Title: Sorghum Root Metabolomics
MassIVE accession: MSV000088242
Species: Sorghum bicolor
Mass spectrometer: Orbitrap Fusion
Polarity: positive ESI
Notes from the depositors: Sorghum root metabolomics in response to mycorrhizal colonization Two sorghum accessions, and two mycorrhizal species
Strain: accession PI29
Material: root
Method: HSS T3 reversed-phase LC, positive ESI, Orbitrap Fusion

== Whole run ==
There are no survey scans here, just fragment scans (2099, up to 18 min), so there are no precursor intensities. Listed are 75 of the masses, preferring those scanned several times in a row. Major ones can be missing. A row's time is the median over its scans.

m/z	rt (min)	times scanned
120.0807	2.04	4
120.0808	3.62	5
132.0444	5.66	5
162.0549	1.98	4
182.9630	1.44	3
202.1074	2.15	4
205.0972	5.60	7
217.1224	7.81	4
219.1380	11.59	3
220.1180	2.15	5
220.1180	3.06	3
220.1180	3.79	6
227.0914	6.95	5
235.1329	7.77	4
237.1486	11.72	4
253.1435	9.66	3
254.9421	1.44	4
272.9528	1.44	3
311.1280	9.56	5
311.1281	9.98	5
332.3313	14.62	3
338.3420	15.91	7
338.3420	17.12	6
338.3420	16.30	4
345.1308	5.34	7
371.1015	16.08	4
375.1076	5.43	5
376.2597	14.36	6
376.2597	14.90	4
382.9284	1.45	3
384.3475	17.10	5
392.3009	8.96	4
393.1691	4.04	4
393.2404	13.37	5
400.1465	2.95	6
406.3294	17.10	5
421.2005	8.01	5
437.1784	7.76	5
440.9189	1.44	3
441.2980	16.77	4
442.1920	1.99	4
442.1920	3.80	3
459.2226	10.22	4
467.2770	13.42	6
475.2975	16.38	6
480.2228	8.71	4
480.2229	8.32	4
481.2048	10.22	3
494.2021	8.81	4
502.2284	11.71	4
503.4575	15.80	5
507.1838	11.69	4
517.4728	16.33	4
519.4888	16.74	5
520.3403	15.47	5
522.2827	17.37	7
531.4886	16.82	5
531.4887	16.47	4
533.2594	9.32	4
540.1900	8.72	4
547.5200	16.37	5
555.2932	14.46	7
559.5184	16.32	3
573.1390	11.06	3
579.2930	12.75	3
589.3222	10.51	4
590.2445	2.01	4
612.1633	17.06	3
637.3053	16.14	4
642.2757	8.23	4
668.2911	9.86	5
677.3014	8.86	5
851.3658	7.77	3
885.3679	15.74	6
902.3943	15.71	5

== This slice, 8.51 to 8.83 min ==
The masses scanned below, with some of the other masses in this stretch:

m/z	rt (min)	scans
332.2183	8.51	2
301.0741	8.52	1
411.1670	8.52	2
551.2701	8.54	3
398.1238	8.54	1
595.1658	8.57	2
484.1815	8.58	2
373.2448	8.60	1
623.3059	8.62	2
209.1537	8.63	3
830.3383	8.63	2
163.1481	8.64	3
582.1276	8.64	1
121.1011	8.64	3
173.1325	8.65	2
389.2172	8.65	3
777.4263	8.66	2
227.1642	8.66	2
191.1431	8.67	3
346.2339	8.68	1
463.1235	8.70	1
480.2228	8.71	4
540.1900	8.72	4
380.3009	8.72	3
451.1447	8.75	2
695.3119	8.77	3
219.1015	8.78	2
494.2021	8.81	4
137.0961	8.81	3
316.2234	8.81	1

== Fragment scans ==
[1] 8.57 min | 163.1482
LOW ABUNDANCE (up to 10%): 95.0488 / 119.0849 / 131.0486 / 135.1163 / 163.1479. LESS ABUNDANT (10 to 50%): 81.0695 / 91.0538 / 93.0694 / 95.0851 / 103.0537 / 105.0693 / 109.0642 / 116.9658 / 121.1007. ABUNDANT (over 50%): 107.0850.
Ion formula C12H19+; adduct and structure open.
Peak assignments:
81.0695 = C6H9+ (loss of C6H10)
91.0538 = C7H7+ (loss of C5H12)
93.0694 = C7H9+ (loss of C5H10)
95.0851 = C7H11+ (loss of C5H8)
105.0693 = C8H9+ (loss of C4H10)
107.0850 = C8H11+ (loss of C4H8)
119.0849 = C9H11+ (loss of C3H8)
121.1007 = C9H13+ (loss of C3H6)
135.1163 = C10H15+ (loss of C2H4)
163.1479 = C12H19+ (precursor)

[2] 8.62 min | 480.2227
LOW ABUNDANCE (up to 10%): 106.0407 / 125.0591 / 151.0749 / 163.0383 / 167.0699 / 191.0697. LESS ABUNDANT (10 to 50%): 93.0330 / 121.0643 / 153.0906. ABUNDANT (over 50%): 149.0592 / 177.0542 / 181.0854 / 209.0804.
C24H34NO9+; most likely C24H30O9 as [M+NH4]+. No structure assigned.
Peak assignments:
93.0330 = C6H5O+
121.0643 = C8H9O+
125.0591 = C7H9O2+
149.0592 = C9H9O2+
151.0749 = C9H11O2+
153.0906 = C9H13O2+
163.0383 = C9H7O3+
167.0699 = C9H11O3+
177.0542 = C10H9O3+
181.0854 = C10H13O3+
191.0697 = C11H11O3+
209.0804 = C11H13O4+

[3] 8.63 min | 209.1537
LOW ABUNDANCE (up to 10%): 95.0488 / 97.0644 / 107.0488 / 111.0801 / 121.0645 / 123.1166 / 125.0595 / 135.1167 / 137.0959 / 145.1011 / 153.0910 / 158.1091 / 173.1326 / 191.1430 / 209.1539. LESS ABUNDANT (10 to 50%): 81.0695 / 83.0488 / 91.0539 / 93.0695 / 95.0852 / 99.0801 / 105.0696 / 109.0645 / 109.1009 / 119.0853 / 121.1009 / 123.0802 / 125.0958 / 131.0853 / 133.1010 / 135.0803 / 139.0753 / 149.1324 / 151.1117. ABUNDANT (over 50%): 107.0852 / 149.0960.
Ion formula C13H21O2+; adduct and structure open.
Peak assignments:
81.0695 = C6H9+ (loss of C7H12O2)
83.0488 = C5H7O+ (loss of C8H14O)
91.0539 = C7H7+ (loss of C6H14O2)
93.0695 = C7H9+ (loss of C6H12O2)
95.0488 = C6H7O+ (loss of C7H14O)
95.0852 = C7H11+ (loss of C6H10O2)
97.0644 = C6H9O+ (loss of C7H12O)
99.0801 = C6H11O+ (loss of C7H10O)
105.0696 = C8H9+ (loss of C5H12O2)
107.0488 = C7H7O+ (loss of C6H14O)
107.0852 = C8H11+ (loss of C5H10O2)
109.0645 = C7H9O+ (loss of C6H12O)
109.1009 = C8H13+ (loss of C5H8O2)
111.0801 = C7H11O+ (loss of C6H10O)
119.0853 = C9H11+ (loss of C4H10O2)
121.0645 = C8H9O+ (loss of C5H12O)
121.1009 = C9H13+ (loss of C4H8O2)
123.0802 = C8H11O+ (loss of C5H10O)
123.1166 = C9H15+ (loss of C4H6O2)
125.0595 = C7H9O2+ (loss of C6H12)
125.0958 = C8H13O+ (loss of C5H8O)
131.0853 = C10H11+
133.1010 = C10H13+ (loss of C3H8O2)
135.0803 = C9H11O+ (loss of C4H10O)
135.1167 = C10H15+ (loss of C3H6O2)
137.0959 = C9H13O+ (loss of C4H8O)
139.0753 = C8H11O2+ (loss of C5H10)
145.1011 = C11H13+
149.0960 = C10H13O+ (loss of C3H8O)
149.1324 = C11H17+ (loss of C2H4O2)
151.1117 = C10H15O+ (loss of C3H6O)
153.0910 = C9H13O2+ (loss of C4H8)
173.1326 = C13H17+ (loss of 2 H2O)
191.1430 = C13H19O+ (loss of H2O)
209.1539 = C13H21O2+ (precursor)

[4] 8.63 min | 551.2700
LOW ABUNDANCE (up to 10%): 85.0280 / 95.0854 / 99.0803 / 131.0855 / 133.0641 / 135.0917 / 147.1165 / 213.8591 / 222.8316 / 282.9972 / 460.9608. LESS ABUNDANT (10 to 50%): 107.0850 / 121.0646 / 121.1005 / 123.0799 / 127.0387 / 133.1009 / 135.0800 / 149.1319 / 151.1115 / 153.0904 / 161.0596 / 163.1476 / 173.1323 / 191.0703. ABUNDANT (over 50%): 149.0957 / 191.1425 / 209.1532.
C25H43O13+; most likely C25H42O13 as [M+H]+. No structure assigned.
Peak assignments:
85.0280 = C4H5O2+
95.0854 = C7H11+
99.0803 = C6H11O+
107.0850 = C8H11+
121.0646 = C8H9O+
121.1005 = C9H13+
123.0799 = C8H11O+
127.0387 = C6H7O3+
131.0855 = C10H11+
133.0641 = C9H9O+
133.1009 = C10H13+
135.0800 = C9H11O+
147.1165 = C11H15+
149.0957 = C10H13O+
149.1319 = C11H17+
151.1115 = C10H15O+
153.0904 = C9H13O2+
161.0596 = C10H9O2+
163.1476 = C12H19+
173.1323 = C13H17+
191.0703 = C11H11O3+
191.1425 = C13H19O+
209.1532 = C13H21O2+

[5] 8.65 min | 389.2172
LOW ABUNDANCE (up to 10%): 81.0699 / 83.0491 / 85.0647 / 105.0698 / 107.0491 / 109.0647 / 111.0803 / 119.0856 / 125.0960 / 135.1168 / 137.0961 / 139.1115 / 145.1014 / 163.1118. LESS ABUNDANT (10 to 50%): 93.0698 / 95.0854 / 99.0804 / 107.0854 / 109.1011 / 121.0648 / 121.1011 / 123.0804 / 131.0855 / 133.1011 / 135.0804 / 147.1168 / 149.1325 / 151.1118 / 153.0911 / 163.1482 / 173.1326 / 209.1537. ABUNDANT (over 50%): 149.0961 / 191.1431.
C19H33O8+; most likely C19H32O8 as [M+H]+. No structure assigned. Likely class: Fatty Acyls.
Peak assignments:
81.0699 = C6H9+
83.0491 = C5H7O+
85.0647 = C5H9O+
93.0698 = C7H9+
95.0854 = C7H11+
99.0804 = C6H11O+
105.0698 = C8H9+
107.0491 = C7H7O+
107.0854 = C8H11+
109.0647 = C7H9O+
109.1011 = C8H13+
111.0803 = C7H11O+
119.0856 = C9H11+
121.0648 = C8H9O+
121.1011 = C9H13+
123.0804 = C8H11O+
125.0960 = C8H13O+
131.0855 = C10H11+
133.1011 = C10H13+
135.0804 = C9H11O+
135.1168 = C10H15+
137.0961 = C9H13O+
139.1115 = C9H15O+
145.1014 = C11H13+
147.1168 = C11H15+
149.0961 = C10H13O+
149.1325 = C11H17+
151.1118 = C10H15O+
153.0911 = C9H13O2+
163.1118 = C11H15O+
163.1482 = C12H19+
173.1326 = C13H17+
191.1431 = C13H19O+ (loss of C6H14O7)
209.1537 = C13H21O2+ (loss of C6H12O6)

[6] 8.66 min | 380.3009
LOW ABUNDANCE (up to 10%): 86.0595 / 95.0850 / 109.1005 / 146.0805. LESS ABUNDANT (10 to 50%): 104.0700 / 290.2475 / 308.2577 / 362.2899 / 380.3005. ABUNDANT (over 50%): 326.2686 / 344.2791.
C19H42NO6+; most likely C19H41NO6 as [M+H]+. No structure assigned.
Peak assignments:
86.0595 = C4H8NO+
95.0850 = C7H11+
104.0700 = C4H10NO2+
109.1005 = C8H13+
146.0805 = C6H12NO3+
290.2475 = C19H32NO+
308.2577 = C19H34NO2+
326.2686 = C19H36NO3+ (loss of 3 H2O)
344.2791 = C19H38NO4+ (loss of 2 H2O)
362.2899 = C19H40NO5+ (loss of H2O)
380.3005 = C19H42NO6+ (precursor)

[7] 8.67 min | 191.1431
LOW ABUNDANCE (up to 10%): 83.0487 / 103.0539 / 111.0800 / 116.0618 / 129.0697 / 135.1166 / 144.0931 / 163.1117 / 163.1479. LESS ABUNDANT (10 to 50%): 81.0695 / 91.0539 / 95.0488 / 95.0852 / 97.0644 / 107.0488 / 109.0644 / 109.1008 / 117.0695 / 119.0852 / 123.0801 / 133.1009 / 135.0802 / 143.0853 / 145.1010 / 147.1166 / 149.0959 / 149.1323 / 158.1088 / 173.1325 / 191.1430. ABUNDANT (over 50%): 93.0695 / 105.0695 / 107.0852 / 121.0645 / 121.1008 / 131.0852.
Ion formula C13H19O+; adduct and structure open. May be an in-source fragment.
Peak assignments:
81.0695 = C6H9+ (loss of C7H10O)
83.0487 = C5H7O+ (loss of C8H12)
91.0539 = C7H7+ (loss of C6H12O)
93.0695 = C7H9+ (loss of C6H10O)
95.0488 = C6H7O+ (loss of C7H12)
95.0852 = C7H11+ (loss of C6H8O)
97.0644 = C6H9O+ (loss of C7H10)
103.0539 = C8H7+ (loss of C5H12O)
105.0695 = C8H9+ (loss of C5H10O)
107.0488 = C7H7O+ (loss of C6H12)
107.0852 = C8H11+ (loss of C5H8O)
109.0644 = C7H9O+ (loss of C6H10)
109.1008 = C8H13+ (loss of C5H6O)
111.0800 = C7H11O+ (loss of C6H8)
117.0695 = C9H9+ (loss of C4H10O)
119.0852 = C9H11+ (loss of C4H8O)
121.0645 = C8H9O+ (loss of C5H10)
121.1008 = C9H13+ (loss of C4H6O)
123.0801 = C8H11O+ (loss of C5H8)
129.0697 = C10H9+
131.0852 = C10H11+ (loss of C3H8O)
133.1009 = C10H13+ (loss of C3H6O)
135.0802 = C9H11O+ (loss of C4H8)
135.1166 = C10H15+ (loss of C3H4O)
143.0853 = C11H11+
145.1010 = C11H13+ (loss of C2H6O)
147.1166 = C11H15+ (loss of C2H4O)
149.0959 = C10H13O+ (loss of C3H6)
149.1323 = C11H17+ (loss of C2H2O)
158.1088 = C12H14+•
163.1117 = C11H15O+ (loss of C2H4)
163.1479 = C12H19+ (loss of CO)
173.1325 = C13H17+ (loss of H2O)
191.1430 = C13H19O+ (precursor)

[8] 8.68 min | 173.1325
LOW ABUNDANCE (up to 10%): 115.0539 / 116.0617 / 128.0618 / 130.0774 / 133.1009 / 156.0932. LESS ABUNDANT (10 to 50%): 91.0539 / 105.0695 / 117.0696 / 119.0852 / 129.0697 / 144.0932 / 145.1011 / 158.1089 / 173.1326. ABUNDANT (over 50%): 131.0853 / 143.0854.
Ion formula C13H17+; adduct and structure open.
Peak assignments:
91.0539 = C7H7+ (loss of C6H10)
105.0695 = C8H9+ (loss of C5H8)
115.0539 = C9H7+ (loss of C4H10)
117.0696 = C9H9+ (loss of C4H8)
119.0852 = C9H11+ (loss of C4H6)
129.0697 = C10H9+ (loss of C3H8)
131.0853 = C10H11+ (loss of C3H6)
133.1009 = C10H13+ (loss of C3H4)
143.0854 = C11H11+ (loss of C2H6)
144.0932 = C11H12+•
145.1011 = C11H13+ (loss of C2H4)
158.1089 = C12H14+•
173.1326 = C13H17+ (precursor)

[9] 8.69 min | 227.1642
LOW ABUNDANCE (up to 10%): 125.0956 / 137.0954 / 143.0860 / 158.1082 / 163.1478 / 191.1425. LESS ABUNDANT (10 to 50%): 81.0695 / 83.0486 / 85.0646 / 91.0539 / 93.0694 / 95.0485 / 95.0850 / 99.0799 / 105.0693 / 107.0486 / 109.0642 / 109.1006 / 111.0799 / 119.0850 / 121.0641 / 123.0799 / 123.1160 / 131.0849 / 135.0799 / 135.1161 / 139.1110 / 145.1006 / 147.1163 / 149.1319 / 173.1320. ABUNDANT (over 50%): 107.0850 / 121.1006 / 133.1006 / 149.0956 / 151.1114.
C13H23O3+; most likely C13H22O3 as [M+H]+. No structure assigned.
Peak assignments:
81.0695 = C6H9+ (loss of C7H14O3)
83.0486 = C5H7O+ (loss of C8H16O2)
85.0646 = C5H9O+ (loss of C8H14O2)
91.0539 = C7H7+
93.0694 = C7H9+ (loss of C6H14O3)
95.0485 = C6H7O+ (loss of C7H16O2)
95.0850 = C7H11+ (loss of C6H12O3)
99.0799 = C6H11O+ (loss of C7H12O2)
105.0693 = C8H9+
107.0486 = C7H7O+
107.0850 = C8H11+ (loss of C5H12O3)
109.0642 = C7H9O+ (loss of C6H14O2)
109.1006 = C8H13+ (loss of C5H10O3)
111.0799 = C7H11O+ (loss of C6H12O2)
119.0850 = C9H11+
121.0641 = C8H9O+
121.1006 = C9H13+ (loss of C4H10O3)
123.0799 = C8H11O+ (loss of C5H12O2)
123.1160 = C9H15+ (loss of C4H8O3)
125.0956 = C8H13O+ (loss of C5H10O2)
131.0849 = C10H11+
133.1006 = C10H13+
135.1161 = C10H15+ (loss of C3H8O3)
137.0954 = C9H13O+ (loss of C4H10O2)
139.1110 = C9H15O+ (loss of C4H8O2)
143.0860 = C11H11+
145.1006 = C11H13+
147.1163 = C11H15+
149.0956 = C10H13O+
149.1319 = C11H17+ (loss of C2H6O3)
151.1114 = C10H15O+ (loss of C3H8O2)
163.1478 = C12H19+ (loss of CH2O2 + H2O)
173.1320 = C13H17+ (loss of 3 H2O)
191.1425 = C13H19O+ (loss of 2 H2O)

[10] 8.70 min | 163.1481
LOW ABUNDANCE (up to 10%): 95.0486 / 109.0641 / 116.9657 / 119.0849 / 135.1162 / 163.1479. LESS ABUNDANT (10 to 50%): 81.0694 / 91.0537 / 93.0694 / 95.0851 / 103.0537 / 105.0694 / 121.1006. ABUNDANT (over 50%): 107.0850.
Ion formula C12H19+; adduct and structure open.
Peak assignments:
81.0694 = C6H9+ (loss of C6H10)
91.0537 = C7H7+ (loss of C5H12)
93.0694 = C7H9+ (loss of C5H10)
95.0851 = C7H11+ (loss of C5H8)
105.0694 = C8H9+ (loss of C4H10)
107.0850 = C8H11+ (loss of C4H8)
119.0849 = C9H11+ (loss of C3H8)
121.1006 = C9H13+ (loss of C3H6)
135.1162 = C10H15+ (loss of C2H4)
163.1479 = C12H19+ (precursor)

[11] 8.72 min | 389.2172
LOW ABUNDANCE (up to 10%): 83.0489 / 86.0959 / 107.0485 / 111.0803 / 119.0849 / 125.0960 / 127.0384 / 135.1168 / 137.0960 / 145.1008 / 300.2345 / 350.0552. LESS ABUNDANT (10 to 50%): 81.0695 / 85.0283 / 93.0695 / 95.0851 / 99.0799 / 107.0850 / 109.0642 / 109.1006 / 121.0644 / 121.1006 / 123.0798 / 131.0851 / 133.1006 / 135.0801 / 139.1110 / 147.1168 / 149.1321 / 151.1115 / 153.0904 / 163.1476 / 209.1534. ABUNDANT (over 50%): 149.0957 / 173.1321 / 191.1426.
C19H33O8+; most likely C19H32O8 as [M+H]+. No structure assigned. Likely class: Fatty Acyls.
Peak assignments:
81.0695 = C6H9+
83.0489 = C5H7O+
85.0283 = C4H5O2+
93.0695 = C7H9+
95.0851 = C7H11+
99.0799 = C6H11O+
107.0485 = C7H7O+
107.0850 = C8H11+
109.0642 = C7H9O+
109.1006 = C8H13+
111.0803 = C7H11O+
119.0849 = C9H11+
121.0644 = C8H9O+
121.1006 = C9H13+
123.0798 = C8H11O+
125.0960 = C8H13O+
127.0384 = C6H7O3+
131.0851 = C10H11+
133.1006 = C10H13+
135.0801 = C9H11O+
135.1168 = C10H15+
137.0960 = C9H13O+
139.1110 = C9H15O+
145.1008 = C11H13+
147.1168 = C11H15+
149.0957 = C10H13O+
149.1321 = C11H17+
151.1115 = C10H15O+
153.0904 = C9H13O2+
163.1476 = C12H19+
173.1321 = C13H17+
191.1426 = C13H19O+ (loss of C6H14O7)
209.1534 = C13H21O2+ (loss of C6H12O6)

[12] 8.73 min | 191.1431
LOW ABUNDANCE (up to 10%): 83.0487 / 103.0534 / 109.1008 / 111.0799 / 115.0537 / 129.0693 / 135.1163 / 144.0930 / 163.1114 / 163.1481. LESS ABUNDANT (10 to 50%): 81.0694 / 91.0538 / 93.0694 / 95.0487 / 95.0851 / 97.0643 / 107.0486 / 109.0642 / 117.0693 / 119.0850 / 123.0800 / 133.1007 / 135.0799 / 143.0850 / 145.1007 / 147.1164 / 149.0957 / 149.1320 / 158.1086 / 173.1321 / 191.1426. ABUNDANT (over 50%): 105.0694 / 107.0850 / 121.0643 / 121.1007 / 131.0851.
Elutes with scan 9, and together they fit one molecule, C13H22O3, as [M+H]+ there and [M+H-2H2O]+ here. So this ion is probably C13H19O+.
Peak assignments:
81.0694 = C6H9+ (loss of C7H10O)
83.0487 = C5H7O+ (loss of C8H12)
91.0538 = C7H7+ (loss of C6H12O)
93.0694 = C7H9+ (loss of C6H10O)
95.0487 = C6H7O+ (loss of C7H12)
95.0851 = C7H11+ (loss of C6H8O)
97.0643 = C6H9O+ (loss of C7H10)
103.0534 = C8H7+ (loss of C5H12O)
105.0694 = C8H9+ (loss of C5H10O)
107.0486 = C7H7O+ (loss of C6H12)
107.0850 = C8H11+ (loss of C5H8O)
109.0642 = C7H9O+ (loss of C6H10)
109.1008 = C8H13+ (loss of C5H6O)
111.0799 = C7H11O+ (loss of C6H8)
117.0693 = C9H9+ (loss of C4H10O)
119.0850 = C9H11+ (loss of C4H8O)
121.0643 = C8H9O+ (loss of C5H10)
121.1007 = C9H13+ (loss of C4H6O)
123.0800 = C8H11O+ (loss of C5H8)
129.0693 = C10H9+
131.0851 = C10H11+ (loss of C3H8O)
133.1007 = C10H13+ (loss of C3H6O)
135.0799 = C9H11O+ (loss of C4H8)
135.1163 = C10H15+ (loss of C3H4O)
143.0850 = C11H11+
145.1007 = C11H13+ (loss of C2H6O)
147.1164 = C11H15+ (loss of C2H4O)
149.0957 = C10H13O+ (loss of C3H6)
149.1320 = C11H17+ (loss of C2H2O)
158.1086 = C12H14+•
163.1114 = C11H15O+ (loss of C2H4)
163.1481 = C12H19+ (loss of CO)
173.1321 = C13H17+ (loss of H2O)
191.1426 = C13H19O+ (precursor)

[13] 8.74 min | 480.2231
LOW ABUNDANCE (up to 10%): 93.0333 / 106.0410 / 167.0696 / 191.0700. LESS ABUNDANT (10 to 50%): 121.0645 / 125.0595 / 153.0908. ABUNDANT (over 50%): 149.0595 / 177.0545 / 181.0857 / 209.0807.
C24H34NO9+; most likely C24H30O9 as [M+NH4]+. No structure assigned.
Peak assignments:
93.0333 = C6H5O+
121.0645 = C8H9O+
125.0595 = C7H9O2+
149.0595 = C9H9O2+
153.0908 = C9H13O2+
167.0696 = C9H11O3+
177.0545 = C10H9O3+
181.0857 = C10H13O3+
191.0700 = C11H11O3+
209.0807 = C11H13O4+

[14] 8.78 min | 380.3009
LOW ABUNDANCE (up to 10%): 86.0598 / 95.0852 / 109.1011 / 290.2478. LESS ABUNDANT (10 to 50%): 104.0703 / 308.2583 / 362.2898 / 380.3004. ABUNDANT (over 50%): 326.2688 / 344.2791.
C19H42NO6+; most likely C19H41NO6 as [M+H]+. No structure assigned.
Peak assignments:
86.0598 = C4H8NO+
95.0852 = C7H11+
104.0703 = C4H10NO2+
109.1011 = C8H13+
290.2478 = C19H32NO+
344.2791 = C19H38NO4+ (loss of 2 H2O)
362.2898 = C19H40NO5+ (loss of H2O)
380.3004 = C19H42NO6+ (precursor)

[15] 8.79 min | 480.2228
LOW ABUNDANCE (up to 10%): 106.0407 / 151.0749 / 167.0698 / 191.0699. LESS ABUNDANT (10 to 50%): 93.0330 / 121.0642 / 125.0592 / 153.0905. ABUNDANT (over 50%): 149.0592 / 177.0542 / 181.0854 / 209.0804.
C24H34NO9+; most likely C24H30O9 as [M+NH4]+. No structure assigned.
Peak assignments:
93.0330 = C6H5O+
121.0642 = C8H9O+
125.0592 = C7H9O2+
149.0592 = C9H9O2+
151.0749 = C9H11O2+
153.0905 = C9H13O2+
167.0698 = C9H11O3+
177.0542 = C10H9O3+
181.0854 = C10H13O3+
191.0699 = C11H11O3+
209.0804 = C11H13O4+

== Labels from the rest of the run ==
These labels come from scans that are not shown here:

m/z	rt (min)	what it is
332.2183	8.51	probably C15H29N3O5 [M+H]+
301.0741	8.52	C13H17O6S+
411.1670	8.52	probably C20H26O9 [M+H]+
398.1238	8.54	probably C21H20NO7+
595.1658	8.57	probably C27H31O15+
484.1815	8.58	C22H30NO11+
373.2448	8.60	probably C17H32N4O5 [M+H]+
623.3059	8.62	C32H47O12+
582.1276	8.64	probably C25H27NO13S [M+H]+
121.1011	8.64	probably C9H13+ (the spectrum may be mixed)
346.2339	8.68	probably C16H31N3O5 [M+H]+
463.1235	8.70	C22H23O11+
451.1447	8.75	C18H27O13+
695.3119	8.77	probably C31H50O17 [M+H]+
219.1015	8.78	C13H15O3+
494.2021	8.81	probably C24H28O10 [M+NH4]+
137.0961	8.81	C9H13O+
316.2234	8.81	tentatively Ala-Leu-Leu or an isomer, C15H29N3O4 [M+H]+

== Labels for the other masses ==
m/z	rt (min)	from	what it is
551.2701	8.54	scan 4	probably C25H42O13 [M+H]+
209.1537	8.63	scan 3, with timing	probably [M+H-H2O]+ of the molecule that gives 227.1642 (C13H22O3)
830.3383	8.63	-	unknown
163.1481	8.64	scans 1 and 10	C12H19+
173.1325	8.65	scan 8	C13H17+
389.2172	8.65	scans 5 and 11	probably C19H32O8 [M+H]+
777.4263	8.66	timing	probably [2M+H]+ of the molecule that gives 389.2172 (C19H32O8)
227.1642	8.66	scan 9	probably C13H22O3 [M+H]+
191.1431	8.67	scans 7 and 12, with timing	probably [M+H-2H2O]+ of the molecule that gives 227.1642 (C13H22O3)
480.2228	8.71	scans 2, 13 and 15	probably C24H30O9 [M+NH4]+
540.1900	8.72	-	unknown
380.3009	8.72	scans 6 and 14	probably C19H41NO6 [M+H]+

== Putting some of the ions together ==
- At 8.65 min, 2 masses probably come from one molecule, C19H32O8: 389.2172 [M+H]+ and 777.4263 [2M+H]+.
- At 8.66 min, 3 masses probably come from one molecule, C13H22O3: 227.1642 [M+H]+, 209.1537 [M+H-H2O]+ and 191.1431 [M+H-2H2O]+.